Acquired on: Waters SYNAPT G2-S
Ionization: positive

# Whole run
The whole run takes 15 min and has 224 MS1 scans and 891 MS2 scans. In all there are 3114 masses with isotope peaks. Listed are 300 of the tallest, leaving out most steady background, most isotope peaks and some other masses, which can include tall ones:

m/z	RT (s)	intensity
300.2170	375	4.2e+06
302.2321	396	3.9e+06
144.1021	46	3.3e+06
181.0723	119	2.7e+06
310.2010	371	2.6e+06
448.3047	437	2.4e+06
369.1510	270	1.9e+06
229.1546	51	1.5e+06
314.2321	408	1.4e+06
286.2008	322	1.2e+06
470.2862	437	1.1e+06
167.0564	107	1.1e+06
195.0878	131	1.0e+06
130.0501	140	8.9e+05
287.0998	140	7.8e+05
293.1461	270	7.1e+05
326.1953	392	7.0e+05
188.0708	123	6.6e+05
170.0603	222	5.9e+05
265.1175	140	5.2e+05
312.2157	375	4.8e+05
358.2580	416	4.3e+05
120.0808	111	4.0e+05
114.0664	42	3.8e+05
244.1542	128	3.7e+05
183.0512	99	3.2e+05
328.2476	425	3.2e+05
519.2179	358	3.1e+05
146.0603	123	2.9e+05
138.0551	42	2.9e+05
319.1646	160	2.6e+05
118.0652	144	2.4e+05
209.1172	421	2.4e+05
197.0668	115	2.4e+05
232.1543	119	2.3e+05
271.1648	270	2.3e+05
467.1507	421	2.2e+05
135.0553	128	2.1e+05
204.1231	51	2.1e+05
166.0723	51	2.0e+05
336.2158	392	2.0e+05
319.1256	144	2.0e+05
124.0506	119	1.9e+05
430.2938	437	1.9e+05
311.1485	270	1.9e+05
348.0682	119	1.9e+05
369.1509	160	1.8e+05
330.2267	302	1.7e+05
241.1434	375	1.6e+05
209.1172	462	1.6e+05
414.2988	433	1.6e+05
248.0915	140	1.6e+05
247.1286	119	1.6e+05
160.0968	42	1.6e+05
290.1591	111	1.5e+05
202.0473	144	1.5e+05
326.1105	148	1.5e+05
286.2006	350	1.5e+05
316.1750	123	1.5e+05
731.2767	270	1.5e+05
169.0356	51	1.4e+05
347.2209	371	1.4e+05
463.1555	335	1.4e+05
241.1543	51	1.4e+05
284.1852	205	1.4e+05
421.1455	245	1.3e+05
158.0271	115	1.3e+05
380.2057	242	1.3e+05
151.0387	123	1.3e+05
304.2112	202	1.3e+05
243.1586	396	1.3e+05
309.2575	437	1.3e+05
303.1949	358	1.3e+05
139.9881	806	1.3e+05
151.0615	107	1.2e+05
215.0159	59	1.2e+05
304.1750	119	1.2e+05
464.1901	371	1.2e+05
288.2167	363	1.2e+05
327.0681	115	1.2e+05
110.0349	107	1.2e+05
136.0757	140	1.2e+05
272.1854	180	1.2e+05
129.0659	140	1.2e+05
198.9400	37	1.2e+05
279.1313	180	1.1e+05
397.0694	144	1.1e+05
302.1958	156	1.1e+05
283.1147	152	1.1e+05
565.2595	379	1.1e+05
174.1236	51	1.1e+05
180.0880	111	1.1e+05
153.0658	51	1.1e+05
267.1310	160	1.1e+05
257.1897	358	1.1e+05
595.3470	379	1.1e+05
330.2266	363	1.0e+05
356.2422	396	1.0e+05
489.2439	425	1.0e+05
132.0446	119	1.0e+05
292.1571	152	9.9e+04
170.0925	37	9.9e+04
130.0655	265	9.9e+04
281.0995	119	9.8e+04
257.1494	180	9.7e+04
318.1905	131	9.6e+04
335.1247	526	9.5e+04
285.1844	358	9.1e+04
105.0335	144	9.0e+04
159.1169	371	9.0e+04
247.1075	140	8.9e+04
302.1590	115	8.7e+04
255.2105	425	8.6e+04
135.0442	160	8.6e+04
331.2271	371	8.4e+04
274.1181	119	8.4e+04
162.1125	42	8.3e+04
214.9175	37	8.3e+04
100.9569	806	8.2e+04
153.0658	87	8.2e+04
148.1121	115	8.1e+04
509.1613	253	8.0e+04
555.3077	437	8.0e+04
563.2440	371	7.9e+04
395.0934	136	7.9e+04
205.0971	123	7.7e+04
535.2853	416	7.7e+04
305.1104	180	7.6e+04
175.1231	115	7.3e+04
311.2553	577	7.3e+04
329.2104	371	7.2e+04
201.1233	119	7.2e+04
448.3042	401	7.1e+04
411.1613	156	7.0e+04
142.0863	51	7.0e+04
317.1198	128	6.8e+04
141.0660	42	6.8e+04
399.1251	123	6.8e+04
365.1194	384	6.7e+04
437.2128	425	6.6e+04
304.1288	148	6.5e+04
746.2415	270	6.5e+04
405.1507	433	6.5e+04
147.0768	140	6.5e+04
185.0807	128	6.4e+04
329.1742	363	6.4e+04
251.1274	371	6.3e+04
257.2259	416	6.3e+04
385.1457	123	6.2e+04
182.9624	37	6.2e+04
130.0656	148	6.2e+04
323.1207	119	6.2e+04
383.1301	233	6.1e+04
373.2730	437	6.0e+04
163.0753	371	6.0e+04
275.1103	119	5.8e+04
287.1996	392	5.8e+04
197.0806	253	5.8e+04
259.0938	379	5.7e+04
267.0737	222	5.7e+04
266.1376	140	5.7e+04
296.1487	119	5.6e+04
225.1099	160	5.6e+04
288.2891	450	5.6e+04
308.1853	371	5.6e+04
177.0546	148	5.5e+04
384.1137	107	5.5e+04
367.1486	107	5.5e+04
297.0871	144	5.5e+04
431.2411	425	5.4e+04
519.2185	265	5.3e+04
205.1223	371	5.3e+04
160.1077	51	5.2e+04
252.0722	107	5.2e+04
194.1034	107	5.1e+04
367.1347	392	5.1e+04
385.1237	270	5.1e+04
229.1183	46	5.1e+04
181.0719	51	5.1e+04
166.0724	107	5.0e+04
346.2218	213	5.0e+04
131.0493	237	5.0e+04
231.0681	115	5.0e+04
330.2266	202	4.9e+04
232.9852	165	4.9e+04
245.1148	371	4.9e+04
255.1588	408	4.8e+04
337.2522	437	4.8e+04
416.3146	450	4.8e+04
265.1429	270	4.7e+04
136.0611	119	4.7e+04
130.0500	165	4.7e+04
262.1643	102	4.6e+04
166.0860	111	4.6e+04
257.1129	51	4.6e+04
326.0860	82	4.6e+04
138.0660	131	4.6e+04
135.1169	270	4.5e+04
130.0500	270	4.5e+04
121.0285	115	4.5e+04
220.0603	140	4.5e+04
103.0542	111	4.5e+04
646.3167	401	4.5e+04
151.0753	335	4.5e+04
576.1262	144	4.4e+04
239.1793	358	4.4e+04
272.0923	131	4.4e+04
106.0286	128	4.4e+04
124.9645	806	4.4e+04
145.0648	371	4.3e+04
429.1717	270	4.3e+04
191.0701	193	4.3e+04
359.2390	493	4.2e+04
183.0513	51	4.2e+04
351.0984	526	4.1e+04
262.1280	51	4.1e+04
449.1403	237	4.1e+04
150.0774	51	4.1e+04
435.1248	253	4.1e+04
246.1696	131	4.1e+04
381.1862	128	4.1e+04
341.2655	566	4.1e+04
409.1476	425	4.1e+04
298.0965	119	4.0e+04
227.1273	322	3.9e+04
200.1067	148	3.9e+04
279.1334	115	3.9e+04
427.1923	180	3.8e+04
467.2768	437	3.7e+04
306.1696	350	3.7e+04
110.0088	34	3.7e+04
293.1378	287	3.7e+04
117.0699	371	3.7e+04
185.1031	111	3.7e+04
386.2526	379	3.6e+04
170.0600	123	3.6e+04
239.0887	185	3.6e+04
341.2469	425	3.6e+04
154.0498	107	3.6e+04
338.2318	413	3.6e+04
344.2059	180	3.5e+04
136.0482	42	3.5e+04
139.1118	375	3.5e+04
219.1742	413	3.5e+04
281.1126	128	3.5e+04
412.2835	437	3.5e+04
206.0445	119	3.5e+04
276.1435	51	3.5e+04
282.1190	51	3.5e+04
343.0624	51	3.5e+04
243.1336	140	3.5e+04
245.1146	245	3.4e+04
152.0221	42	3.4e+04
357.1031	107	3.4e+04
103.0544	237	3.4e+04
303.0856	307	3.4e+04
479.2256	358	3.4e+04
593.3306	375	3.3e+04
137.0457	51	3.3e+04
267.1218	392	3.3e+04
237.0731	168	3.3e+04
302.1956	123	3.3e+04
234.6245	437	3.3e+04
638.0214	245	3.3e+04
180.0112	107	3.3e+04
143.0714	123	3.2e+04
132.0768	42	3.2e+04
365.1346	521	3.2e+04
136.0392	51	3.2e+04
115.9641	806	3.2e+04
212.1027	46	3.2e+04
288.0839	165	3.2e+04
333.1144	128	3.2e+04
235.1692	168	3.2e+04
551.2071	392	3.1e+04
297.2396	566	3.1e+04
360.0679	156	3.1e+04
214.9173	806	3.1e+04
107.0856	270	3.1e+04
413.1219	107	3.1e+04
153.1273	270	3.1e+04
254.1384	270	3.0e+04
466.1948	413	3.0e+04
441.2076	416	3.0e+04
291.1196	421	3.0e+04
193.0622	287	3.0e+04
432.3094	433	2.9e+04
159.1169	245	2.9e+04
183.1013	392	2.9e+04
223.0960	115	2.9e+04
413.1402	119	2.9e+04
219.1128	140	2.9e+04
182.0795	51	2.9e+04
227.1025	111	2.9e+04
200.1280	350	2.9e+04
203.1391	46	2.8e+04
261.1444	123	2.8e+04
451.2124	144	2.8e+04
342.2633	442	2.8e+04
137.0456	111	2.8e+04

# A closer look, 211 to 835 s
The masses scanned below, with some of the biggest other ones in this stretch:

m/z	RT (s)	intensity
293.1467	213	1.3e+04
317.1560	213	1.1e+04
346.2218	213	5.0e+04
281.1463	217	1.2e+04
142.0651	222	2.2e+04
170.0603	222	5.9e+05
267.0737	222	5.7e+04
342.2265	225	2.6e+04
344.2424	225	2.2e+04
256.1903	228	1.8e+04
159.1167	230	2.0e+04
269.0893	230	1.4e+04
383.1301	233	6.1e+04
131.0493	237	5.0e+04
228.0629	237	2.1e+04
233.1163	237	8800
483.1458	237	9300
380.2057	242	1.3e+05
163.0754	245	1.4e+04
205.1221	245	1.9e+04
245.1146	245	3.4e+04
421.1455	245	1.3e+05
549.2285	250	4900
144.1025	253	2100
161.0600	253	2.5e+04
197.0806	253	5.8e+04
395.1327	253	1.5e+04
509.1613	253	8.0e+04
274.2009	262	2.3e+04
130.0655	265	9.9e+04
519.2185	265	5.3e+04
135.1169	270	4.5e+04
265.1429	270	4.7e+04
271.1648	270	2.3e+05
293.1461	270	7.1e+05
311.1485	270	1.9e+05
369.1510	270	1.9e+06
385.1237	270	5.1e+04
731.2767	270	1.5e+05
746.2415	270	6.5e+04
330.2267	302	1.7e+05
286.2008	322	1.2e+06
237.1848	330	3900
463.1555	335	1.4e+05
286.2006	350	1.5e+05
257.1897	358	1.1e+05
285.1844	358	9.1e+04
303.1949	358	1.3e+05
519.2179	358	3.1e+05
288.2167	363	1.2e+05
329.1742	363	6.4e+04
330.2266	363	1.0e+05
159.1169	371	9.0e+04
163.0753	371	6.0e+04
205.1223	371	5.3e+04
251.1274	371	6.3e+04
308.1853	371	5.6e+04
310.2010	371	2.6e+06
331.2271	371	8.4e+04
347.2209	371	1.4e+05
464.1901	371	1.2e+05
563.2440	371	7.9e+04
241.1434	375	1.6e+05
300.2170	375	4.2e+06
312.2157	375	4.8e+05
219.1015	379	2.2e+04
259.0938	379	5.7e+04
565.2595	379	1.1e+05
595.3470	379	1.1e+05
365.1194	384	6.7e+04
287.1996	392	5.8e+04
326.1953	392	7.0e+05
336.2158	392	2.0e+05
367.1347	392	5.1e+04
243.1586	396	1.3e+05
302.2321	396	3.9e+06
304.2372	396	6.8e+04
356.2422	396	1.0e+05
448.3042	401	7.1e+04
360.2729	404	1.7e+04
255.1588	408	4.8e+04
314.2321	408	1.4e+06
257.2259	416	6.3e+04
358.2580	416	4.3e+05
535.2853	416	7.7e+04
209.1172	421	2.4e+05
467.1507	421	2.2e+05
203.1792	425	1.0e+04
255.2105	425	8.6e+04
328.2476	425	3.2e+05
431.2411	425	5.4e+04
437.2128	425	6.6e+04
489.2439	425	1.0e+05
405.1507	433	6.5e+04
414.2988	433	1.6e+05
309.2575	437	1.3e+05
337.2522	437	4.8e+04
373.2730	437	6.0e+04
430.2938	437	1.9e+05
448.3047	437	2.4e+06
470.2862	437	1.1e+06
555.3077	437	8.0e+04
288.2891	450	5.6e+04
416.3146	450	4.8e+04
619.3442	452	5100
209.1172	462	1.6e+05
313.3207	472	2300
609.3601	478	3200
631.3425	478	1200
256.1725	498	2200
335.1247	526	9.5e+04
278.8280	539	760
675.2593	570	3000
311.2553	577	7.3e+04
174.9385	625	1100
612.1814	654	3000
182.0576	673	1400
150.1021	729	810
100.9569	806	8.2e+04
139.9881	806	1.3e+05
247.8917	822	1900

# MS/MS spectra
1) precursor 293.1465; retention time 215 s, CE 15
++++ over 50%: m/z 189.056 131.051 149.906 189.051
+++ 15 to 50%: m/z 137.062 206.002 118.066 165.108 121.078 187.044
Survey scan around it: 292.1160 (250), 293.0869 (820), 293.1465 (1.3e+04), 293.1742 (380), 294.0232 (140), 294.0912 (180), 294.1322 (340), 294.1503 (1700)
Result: Low-mass fragments fit 118.066 C8H8N+.

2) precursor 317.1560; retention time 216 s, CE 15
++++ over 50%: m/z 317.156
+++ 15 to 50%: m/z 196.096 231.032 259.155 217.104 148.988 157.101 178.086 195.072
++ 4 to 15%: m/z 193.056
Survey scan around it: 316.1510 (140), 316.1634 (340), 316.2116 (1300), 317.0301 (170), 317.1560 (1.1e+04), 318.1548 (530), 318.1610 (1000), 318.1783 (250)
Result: Low-mass fragments fit 157.101 C12H13+.

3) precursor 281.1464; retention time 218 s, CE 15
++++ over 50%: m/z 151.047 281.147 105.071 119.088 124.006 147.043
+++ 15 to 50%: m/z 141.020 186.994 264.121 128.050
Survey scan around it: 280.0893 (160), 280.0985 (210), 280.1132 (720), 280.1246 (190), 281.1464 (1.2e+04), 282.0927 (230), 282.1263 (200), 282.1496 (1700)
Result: Ion formula probably C12H22N2NaO4+. This ion alone may not settle the call. Some main peaks are unassigned, so the spectrum may be mixed.

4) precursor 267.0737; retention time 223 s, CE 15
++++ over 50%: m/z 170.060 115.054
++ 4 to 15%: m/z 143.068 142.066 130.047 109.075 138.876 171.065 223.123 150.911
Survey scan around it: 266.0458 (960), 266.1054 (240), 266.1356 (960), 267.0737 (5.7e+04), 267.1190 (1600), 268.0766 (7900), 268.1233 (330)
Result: Ion formula probably C13H12N2NaO3+. This scan alone may not settle the call. Confidence 0.76.
Peak assignments: m/z 115.054 C9H7+ | m/z 142.066 C10H8N+ | m/z 170.060 C11H8NO+ loss of C2H4NNaO2
Structure candidates for C13H12N2O3 [M+Na]+, most likely first: 2-[3-(1H-indol-2-yl)prop-2-enoylamino]acetic acid, O=C(O)CNC(=O)C=Cc1cc2ccccc2[nH]1 (0.11) | Indolyl-3-acryloylglycine, O=C(O)CNC(=O)C=Cc1c[nH]c2ccccc12 (0.04) | other (0.85)

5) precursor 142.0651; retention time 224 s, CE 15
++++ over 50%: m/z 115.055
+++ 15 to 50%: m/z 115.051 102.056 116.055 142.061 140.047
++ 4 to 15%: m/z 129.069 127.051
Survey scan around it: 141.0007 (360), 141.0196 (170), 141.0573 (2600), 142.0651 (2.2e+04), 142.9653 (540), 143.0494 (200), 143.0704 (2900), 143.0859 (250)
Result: The ion is C10H8N+. This scan alone may not settle the call. Some main peaks are unassigned, so the spectrum may be mixed.

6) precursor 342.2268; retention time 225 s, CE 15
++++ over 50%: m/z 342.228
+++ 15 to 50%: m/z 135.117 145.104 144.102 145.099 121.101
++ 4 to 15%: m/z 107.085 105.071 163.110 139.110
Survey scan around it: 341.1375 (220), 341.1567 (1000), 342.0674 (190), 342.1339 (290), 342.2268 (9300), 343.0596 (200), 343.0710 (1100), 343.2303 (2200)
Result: Ion formula probably C18H32NO5+. This scan alone may not settle the call.

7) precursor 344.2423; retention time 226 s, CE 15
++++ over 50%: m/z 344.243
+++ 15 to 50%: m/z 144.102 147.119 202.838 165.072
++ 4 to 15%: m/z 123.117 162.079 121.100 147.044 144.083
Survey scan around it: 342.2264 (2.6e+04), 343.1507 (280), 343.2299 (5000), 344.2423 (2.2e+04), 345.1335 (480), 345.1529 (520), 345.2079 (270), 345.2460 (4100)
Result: Not annotated.

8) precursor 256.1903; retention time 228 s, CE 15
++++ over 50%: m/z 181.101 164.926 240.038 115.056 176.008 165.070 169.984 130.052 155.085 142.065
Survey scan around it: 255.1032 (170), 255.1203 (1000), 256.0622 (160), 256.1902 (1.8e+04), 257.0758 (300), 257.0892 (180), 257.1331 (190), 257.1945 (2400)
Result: Ion formula probably C14H26NO3+. This ion alone may not settle the call. Some main peaks are unassigned, so the spectrum may be mixed.

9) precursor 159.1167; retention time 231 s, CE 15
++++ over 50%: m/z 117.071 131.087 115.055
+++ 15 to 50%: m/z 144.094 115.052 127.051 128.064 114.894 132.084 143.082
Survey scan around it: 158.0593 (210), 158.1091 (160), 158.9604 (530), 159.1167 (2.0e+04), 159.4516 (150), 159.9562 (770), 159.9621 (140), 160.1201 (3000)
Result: Ion formula probably C12H15+. Confidence 0.68.
Peak assignments: m/z 115.055 C9H7+ loss of C3H8 | m/z 117.071 C9H9+ loss of C3H6 | m/z 131.087 C10H11+ loss of C2H4

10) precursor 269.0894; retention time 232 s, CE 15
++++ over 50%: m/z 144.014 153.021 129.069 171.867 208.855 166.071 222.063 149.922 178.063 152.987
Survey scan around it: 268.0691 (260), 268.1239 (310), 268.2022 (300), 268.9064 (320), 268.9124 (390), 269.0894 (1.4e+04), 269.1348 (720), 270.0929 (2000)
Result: Ion formula probably C13H14N2NaO3+. This ion alone may not settle the call.

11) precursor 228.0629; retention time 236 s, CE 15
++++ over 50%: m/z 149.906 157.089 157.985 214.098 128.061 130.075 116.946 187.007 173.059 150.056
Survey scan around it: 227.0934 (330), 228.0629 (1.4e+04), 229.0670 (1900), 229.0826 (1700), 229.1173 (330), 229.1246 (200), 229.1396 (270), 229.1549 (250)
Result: Ion formula probably C8H11N4O2S+. What was isolated is the M+1 isotope of that ion.

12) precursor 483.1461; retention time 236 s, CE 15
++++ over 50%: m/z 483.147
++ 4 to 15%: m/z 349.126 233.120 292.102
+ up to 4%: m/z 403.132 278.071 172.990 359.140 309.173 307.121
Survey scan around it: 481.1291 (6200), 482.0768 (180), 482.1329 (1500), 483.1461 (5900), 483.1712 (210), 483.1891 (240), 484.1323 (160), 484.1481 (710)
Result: Ion formula probably C20H28NaO12+. This scan alone may not settle the call.

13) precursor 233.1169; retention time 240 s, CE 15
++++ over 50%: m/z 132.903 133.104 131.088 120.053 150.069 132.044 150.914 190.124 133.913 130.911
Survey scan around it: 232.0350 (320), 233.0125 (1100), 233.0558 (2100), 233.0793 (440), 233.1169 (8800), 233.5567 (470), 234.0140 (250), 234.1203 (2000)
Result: Ion formula probably C14H17O3+. Some main peaks are unassigned, so the spectrum may be mixed.

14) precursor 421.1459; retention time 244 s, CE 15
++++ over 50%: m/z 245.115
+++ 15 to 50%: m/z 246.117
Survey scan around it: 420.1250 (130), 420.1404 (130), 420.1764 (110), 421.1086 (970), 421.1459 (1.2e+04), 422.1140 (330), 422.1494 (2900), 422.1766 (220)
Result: Likely formula C19H26O9 ([M+Na]+, ion C19H26NaO9+). This scan alone may not settle the call. Confidence 0.75.
Peak assignments: m/z 245.115 C13H18NaO3+

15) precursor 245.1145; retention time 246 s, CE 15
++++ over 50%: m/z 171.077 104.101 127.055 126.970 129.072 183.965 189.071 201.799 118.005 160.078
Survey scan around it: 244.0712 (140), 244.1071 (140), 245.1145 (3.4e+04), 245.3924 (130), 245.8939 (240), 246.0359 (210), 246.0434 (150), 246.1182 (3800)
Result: Elutes with scan 14, whose fragments include this mass, so it may be a piece broken off in the ion source. Going by this scan only: Ion formula probably C13H18NaO3+. This ion alone may not settle the call. Some main peaks are unassigned, so the spectrum may be mixed.

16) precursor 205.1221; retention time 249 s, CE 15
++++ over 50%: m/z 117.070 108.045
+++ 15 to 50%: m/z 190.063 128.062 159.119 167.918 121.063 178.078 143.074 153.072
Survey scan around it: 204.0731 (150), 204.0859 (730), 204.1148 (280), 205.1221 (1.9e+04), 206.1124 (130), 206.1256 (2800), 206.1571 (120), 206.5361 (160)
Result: Ion formula probably C13H17O2+. Some main peaks are unassigned, so the spectrum may be mixed.

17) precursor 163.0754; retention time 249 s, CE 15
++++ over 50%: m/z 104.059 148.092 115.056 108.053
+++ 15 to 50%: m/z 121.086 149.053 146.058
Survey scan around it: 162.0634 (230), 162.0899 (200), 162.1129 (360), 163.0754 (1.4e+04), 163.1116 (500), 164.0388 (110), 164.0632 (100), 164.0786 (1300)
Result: The ion is C10H11O2+. This scan alone may not settle the call. Some main peaks are unassigned, so the spectrum may be mixed.

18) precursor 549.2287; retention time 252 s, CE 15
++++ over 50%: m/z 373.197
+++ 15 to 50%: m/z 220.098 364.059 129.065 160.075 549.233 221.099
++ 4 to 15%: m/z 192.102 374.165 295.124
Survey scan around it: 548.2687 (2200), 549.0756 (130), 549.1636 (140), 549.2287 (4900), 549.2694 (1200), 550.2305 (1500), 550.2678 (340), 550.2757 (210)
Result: Ion formula probably C26H38NaO11+. This scan alone may not settle the call. Some main peaks are unassigned, so the spectrum may be mixed.

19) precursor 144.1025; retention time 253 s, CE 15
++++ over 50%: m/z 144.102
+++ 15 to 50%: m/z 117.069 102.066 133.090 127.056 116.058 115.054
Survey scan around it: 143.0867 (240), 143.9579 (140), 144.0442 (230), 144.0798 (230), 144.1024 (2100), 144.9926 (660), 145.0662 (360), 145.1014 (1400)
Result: Ion formula probably C7H14NO2+. The spectrum may be mixed.

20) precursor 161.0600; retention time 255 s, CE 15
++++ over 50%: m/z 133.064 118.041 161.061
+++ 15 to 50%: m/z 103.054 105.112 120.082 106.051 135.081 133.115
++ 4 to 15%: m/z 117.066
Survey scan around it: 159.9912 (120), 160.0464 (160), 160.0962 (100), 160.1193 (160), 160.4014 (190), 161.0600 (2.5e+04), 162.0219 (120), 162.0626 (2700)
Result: Ranked ion formulas (unconfirmed): C10H9O2+ 0.93. If C10H9O2+: fragment formulas: 133.064 C9H9O+, 103.054 C8H7+.

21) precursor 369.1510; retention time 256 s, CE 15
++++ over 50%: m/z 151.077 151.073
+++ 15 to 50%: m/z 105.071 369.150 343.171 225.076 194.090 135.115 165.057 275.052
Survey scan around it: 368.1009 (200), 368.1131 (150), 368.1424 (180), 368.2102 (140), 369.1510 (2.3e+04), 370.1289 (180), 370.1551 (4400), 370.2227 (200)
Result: Ion formula probably C16H26NaO8+. This scan alone may not settle the call.

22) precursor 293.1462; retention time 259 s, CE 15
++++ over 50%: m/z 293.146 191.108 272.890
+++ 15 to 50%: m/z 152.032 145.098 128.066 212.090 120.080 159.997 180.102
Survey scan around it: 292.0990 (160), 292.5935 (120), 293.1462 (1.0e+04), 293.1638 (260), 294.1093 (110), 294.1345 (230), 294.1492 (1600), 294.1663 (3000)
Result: Likely formula C13H22N2O4 ([M+Na]+, ion C13H22N2NaO4+). This scan alone may not settle the call. Confidence 0.90.
Peak assignments: m/z 152.032 C5H7NNaO3+ | m/z 180.102 C10H14NO2+ | m/z 191.108 C12H15O2+ | m/z 212.090 C8H15NNaO4+ loss of C5H7N | m/z 293.146 C13H22N2NaO4+ precursor

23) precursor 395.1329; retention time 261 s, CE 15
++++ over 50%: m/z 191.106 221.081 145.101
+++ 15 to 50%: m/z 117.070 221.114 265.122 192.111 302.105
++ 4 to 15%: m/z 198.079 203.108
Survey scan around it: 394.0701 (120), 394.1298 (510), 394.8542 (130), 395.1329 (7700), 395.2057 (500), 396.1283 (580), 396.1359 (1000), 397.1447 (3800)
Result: Ion formula probably C19H23O9+. This scan alone may not settle the call. Confidence 0.74.
Peak assignments: m/z 117.070 C9H9+ | m/z 145.101 C11H13+ | m/z 191.106 C12H15O2+ | m/z 203.108 C13H15O2+ | m/z 221.081 C12H13O4+ | m/z 265.122 C18H17O2+

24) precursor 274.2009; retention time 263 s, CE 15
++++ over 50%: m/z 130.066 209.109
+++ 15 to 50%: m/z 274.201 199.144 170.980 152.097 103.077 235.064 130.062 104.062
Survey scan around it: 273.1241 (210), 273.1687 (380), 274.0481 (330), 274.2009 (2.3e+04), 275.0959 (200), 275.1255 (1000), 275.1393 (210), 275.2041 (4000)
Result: Unassigned.

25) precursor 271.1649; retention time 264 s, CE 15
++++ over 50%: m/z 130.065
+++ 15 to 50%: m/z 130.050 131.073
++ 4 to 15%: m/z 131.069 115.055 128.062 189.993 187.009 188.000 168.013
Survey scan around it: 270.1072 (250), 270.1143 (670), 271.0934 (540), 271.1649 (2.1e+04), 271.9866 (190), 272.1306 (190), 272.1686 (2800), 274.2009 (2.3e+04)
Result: Comes out with scan 22, and the two masses fit one molecule, C13H22N2O4, as [M+Na]+ there and [M+H]+ here. The ion is then C13H23N2O4+.
Peak assignments: m/z 115.055 C9H7+ | m/z 130.050 C5H8NO3+ | m/z 130.065 C9H8N+

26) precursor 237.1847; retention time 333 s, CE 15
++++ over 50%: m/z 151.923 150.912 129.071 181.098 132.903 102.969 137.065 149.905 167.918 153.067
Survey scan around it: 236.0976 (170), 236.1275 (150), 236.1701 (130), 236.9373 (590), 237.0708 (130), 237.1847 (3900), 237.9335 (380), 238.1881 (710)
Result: Ion formula probably C15H25O2+. Some main peaks are unassigned, so the spectrum may be mixed.

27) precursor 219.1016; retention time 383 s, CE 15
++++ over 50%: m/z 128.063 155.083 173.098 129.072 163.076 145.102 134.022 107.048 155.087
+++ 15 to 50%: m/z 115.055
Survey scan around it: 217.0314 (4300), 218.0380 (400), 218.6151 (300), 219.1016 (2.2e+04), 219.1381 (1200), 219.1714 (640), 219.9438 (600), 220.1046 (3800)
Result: The ion is C13H15O3+. Some main peaks are unassigned, so the spectrum may be mixed.

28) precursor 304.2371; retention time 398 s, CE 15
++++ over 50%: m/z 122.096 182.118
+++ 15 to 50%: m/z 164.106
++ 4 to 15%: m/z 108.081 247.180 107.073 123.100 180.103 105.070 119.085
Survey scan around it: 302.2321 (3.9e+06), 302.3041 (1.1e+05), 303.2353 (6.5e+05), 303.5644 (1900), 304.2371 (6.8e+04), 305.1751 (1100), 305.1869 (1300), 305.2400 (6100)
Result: Low-mass fragments fit 119.085 C9H11+, 108.081 C7H10N+, 105.070 C8H9+.

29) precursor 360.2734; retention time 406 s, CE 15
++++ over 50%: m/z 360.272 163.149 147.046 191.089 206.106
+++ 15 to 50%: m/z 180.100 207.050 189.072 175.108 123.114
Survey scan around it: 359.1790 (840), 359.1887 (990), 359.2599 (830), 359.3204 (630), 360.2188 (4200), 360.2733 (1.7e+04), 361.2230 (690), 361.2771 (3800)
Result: Low-mass fragments fit 163.149 C12H19+.

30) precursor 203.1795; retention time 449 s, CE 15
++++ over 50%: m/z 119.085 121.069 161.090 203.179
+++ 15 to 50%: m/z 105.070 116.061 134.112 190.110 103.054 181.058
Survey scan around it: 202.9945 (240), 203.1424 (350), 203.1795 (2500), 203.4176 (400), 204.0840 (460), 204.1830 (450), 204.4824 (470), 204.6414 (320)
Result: Ion formula probably C15H23+. The spectrum may be mixed.

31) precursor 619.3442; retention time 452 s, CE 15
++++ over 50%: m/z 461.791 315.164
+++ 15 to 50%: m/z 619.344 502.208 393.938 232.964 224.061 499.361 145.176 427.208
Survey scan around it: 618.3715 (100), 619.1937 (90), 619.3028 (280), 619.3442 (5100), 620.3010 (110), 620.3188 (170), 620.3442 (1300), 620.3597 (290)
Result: Ion formula probably C33H48N4NaO6+. This scan alone may not settle the call. Confidence 0.84.

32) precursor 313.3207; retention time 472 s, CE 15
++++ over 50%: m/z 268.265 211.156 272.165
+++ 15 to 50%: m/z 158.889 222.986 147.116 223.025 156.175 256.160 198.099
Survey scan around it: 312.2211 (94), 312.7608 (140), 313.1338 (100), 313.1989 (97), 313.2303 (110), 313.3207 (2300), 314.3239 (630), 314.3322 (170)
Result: Losses from the precursor: C2H7N to 268.265. Low-mass fragments fit 156.175 C10H22N+.

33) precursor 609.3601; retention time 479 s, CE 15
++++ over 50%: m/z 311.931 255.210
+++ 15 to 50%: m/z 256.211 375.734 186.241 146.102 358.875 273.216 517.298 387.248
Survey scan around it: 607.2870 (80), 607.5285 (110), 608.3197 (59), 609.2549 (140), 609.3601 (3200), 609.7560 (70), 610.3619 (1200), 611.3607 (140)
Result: Ion formula probably C33H53O10+. This scan alone may not settle the call. Some main peaks are unassigned, so the spectrum may be mixed.

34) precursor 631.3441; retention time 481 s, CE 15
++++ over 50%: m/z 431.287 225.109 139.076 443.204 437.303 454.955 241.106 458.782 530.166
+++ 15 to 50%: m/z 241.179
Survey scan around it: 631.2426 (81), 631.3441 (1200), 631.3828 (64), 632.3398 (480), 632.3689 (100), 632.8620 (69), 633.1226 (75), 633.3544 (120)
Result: Ion formula probably C33H52NaO10+. This ion alone may not settle the call.

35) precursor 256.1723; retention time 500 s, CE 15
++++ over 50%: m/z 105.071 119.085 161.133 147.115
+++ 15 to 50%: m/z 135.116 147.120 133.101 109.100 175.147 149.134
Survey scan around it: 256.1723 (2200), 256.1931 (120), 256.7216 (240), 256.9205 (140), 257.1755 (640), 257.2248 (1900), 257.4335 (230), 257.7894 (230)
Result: Ranked ion formulas (unconfirmed): C14H26NOS+ 0.82. If right, neutral C14H25NOS, [M+H]+. If C14H26NOS+: assigned product ions: 161.133 C12H17+, 149.134 C11H17+, 147.120 C8H19S+, 135.116 C10H15+, 133.101 C10H13+, 119.085 C9H11+, 109.100 C8H13+, 105.071 C8H9+.

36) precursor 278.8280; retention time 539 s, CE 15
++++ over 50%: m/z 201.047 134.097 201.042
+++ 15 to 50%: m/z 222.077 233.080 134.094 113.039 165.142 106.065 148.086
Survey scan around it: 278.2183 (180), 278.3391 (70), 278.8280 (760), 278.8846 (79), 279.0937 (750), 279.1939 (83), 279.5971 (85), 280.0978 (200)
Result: Unassigned. The spectrum may be mixed.

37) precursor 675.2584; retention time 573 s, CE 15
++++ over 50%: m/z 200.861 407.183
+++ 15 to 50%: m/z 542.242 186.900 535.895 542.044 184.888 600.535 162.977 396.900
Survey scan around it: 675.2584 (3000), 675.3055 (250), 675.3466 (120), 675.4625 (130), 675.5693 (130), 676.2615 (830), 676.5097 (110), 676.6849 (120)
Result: Unknown.

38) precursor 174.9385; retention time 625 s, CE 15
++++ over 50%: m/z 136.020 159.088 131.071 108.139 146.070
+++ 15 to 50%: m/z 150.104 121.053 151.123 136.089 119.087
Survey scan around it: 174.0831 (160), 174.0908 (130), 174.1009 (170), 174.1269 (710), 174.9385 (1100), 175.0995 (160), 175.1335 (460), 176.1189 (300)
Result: Unknown. The spectrum may be mixed.

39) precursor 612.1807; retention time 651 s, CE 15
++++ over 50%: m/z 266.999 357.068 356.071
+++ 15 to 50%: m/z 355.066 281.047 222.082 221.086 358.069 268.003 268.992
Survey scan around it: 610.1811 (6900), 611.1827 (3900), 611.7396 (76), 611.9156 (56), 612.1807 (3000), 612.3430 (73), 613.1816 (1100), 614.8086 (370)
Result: Likely siloxane background ion. This scan alone may not settle the call. Confidence 0.93.

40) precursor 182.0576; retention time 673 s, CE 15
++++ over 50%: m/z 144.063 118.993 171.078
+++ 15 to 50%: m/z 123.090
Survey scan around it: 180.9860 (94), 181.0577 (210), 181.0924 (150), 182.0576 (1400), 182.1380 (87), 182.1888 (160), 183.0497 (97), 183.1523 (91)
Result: Ion formula probably C7H13KNO2+. This ion alone may not settle the call. Some main peaks are unassigned, so the spectrum may be mixed.

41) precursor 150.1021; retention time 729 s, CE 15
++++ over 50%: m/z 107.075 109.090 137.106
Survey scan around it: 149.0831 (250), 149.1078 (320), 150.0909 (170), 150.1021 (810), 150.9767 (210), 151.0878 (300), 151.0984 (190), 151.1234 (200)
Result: The ion is C8H12N3+. This scan alone may not settle the call. The spectrum may be mixed.

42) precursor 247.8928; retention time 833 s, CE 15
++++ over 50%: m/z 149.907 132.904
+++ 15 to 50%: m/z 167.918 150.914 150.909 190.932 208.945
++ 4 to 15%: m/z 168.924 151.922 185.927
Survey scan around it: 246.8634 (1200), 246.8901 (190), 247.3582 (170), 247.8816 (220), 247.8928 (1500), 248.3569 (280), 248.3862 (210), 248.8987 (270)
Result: Likely inorganic or metal-containing ion. Confidence 0.80. The spectrum may be mixed.

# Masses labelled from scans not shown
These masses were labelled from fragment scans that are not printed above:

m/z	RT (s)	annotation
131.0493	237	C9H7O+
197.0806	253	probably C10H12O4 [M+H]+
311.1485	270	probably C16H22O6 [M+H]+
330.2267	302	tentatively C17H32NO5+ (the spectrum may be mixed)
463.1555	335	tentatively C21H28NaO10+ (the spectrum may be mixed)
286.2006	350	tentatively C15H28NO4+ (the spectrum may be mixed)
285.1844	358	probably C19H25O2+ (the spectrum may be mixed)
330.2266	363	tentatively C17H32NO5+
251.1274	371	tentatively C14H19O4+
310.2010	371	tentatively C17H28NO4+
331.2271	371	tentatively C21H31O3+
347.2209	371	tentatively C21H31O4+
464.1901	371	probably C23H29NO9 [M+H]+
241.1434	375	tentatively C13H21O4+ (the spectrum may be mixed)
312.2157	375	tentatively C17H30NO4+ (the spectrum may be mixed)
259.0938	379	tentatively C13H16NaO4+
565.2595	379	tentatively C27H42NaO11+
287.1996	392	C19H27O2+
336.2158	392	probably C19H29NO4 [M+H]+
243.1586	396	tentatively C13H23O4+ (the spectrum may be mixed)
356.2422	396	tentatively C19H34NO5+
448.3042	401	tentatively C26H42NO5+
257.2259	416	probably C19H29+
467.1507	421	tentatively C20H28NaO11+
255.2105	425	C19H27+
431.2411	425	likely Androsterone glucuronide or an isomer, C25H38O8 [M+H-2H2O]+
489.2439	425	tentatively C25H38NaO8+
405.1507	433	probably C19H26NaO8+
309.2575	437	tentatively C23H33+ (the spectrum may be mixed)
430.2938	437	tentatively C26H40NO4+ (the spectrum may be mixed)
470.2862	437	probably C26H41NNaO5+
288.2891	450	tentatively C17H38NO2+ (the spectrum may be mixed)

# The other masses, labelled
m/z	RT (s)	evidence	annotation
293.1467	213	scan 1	unlabelled
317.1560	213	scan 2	unlabelled
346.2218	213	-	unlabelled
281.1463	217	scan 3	tentatively C12H22N2NaO4+ (the spectrum may be mixed)
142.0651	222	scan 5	probably C10H8N+ (the spectrum may be mixed)
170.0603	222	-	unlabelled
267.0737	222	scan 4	tentatively C13H12N2NaO3+
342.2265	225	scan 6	tentatively C18H32NO5+
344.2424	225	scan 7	unlabelled
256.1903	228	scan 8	tentatively C14H26NO3+ (the spectrum may be mixed)
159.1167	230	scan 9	tentatively C12H15+
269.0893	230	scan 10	tentatively C13H14N2NaO3+
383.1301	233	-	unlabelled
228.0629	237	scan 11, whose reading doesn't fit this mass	unlabelled
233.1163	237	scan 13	tentatively C14H17O3+ (the spectrum may be mixed)
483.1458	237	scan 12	tentatively C20H28NaO12+
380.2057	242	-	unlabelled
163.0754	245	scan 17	probably C10H11O2+ (the spectrum may be mixed)
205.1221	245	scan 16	tentatively C13H17O2+ (the spectrum may be mixed)
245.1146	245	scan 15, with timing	C13H18NaO3+, probably an in-source fragment of the molecule that gives 421.1455 (C19H26O9)
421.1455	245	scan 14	probably C19H26O9 [M+Na]+
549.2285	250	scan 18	tentatively C26H38NaO11+ (the spectrum may be mixed)
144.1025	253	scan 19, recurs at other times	tentatively C7H14NO2+ (the spectrum may be mixed) (perhaps background, or a peak's tail)
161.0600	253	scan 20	unlabelled
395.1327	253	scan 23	tentatively C19H23O9+
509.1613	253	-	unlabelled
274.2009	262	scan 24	unlabelled
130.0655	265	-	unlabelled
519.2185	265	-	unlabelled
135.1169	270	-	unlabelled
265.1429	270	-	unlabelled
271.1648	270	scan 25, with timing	probably [M+H]+ of the molecule that gives 293.1461 (C13H22N2O4)
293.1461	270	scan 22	probably C13H22N2O4 [M+Na]+
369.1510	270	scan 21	tentatively C16H26NaO8+
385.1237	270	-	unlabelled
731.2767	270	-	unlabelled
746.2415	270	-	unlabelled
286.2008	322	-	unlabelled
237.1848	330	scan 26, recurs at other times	tentatively C15H25O2+ (the spectrum may be mixed) (perhaps background, or a peak's tail)
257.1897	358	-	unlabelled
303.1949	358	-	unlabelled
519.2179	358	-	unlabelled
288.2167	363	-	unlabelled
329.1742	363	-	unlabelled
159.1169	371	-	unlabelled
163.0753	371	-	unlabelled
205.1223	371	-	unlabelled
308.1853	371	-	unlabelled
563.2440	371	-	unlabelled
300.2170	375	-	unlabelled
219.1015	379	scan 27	probably C13H15O3+ (the spectrum may be mixed)
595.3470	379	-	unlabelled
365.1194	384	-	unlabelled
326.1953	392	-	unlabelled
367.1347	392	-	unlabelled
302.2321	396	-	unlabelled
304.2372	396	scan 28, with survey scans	probably an isotope peak of 302.2321
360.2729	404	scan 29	unlabelled
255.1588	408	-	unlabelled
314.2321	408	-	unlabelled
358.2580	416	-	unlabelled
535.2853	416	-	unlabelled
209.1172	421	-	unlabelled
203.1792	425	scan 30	tentatively C15H23+ (the spectrum may be mixed)
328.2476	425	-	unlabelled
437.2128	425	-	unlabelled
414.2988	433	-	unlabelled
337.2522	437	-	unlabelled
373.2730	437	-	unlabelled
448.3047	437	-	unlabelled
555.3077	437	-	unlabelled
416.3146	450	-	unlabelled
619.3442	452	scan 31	tentatively C33H48N4NaO6+
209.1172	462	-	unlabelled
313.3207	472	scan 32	unlabelled
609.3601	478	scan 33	tentatively C33H53O10+ (the spectrum may be mixed)
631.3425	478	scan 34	tentatively C33H52NaO10+
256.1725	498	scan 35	unlabelled
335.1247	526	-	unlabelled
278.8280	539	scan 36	unlabelled
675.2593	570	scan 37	unlabelled
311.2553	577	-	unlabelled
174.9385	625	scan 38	unlabelled
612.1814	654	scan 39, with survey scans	probably an isotope peak of 610.1812
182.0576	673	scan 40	tentatively C7H13KNO2+ (the spectrum may be mixed)
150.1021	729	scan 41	probably C8H12N3+ (the spectrum may be mixed)
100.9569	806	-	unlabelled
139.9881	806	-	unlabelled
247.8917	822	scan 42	probably an inorganic or metal-containing ion

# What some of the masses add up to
- At 245 s, 2 masses probably come from one molecule, C19H26O9: 421.1455 [M+Na]+ and 245.1146 fragment.
- At 270 s, 2 masses probably come from one molecule, C13H22N2O4: 293.1461 [M+Na]+ and 271.1648 [M+H]+.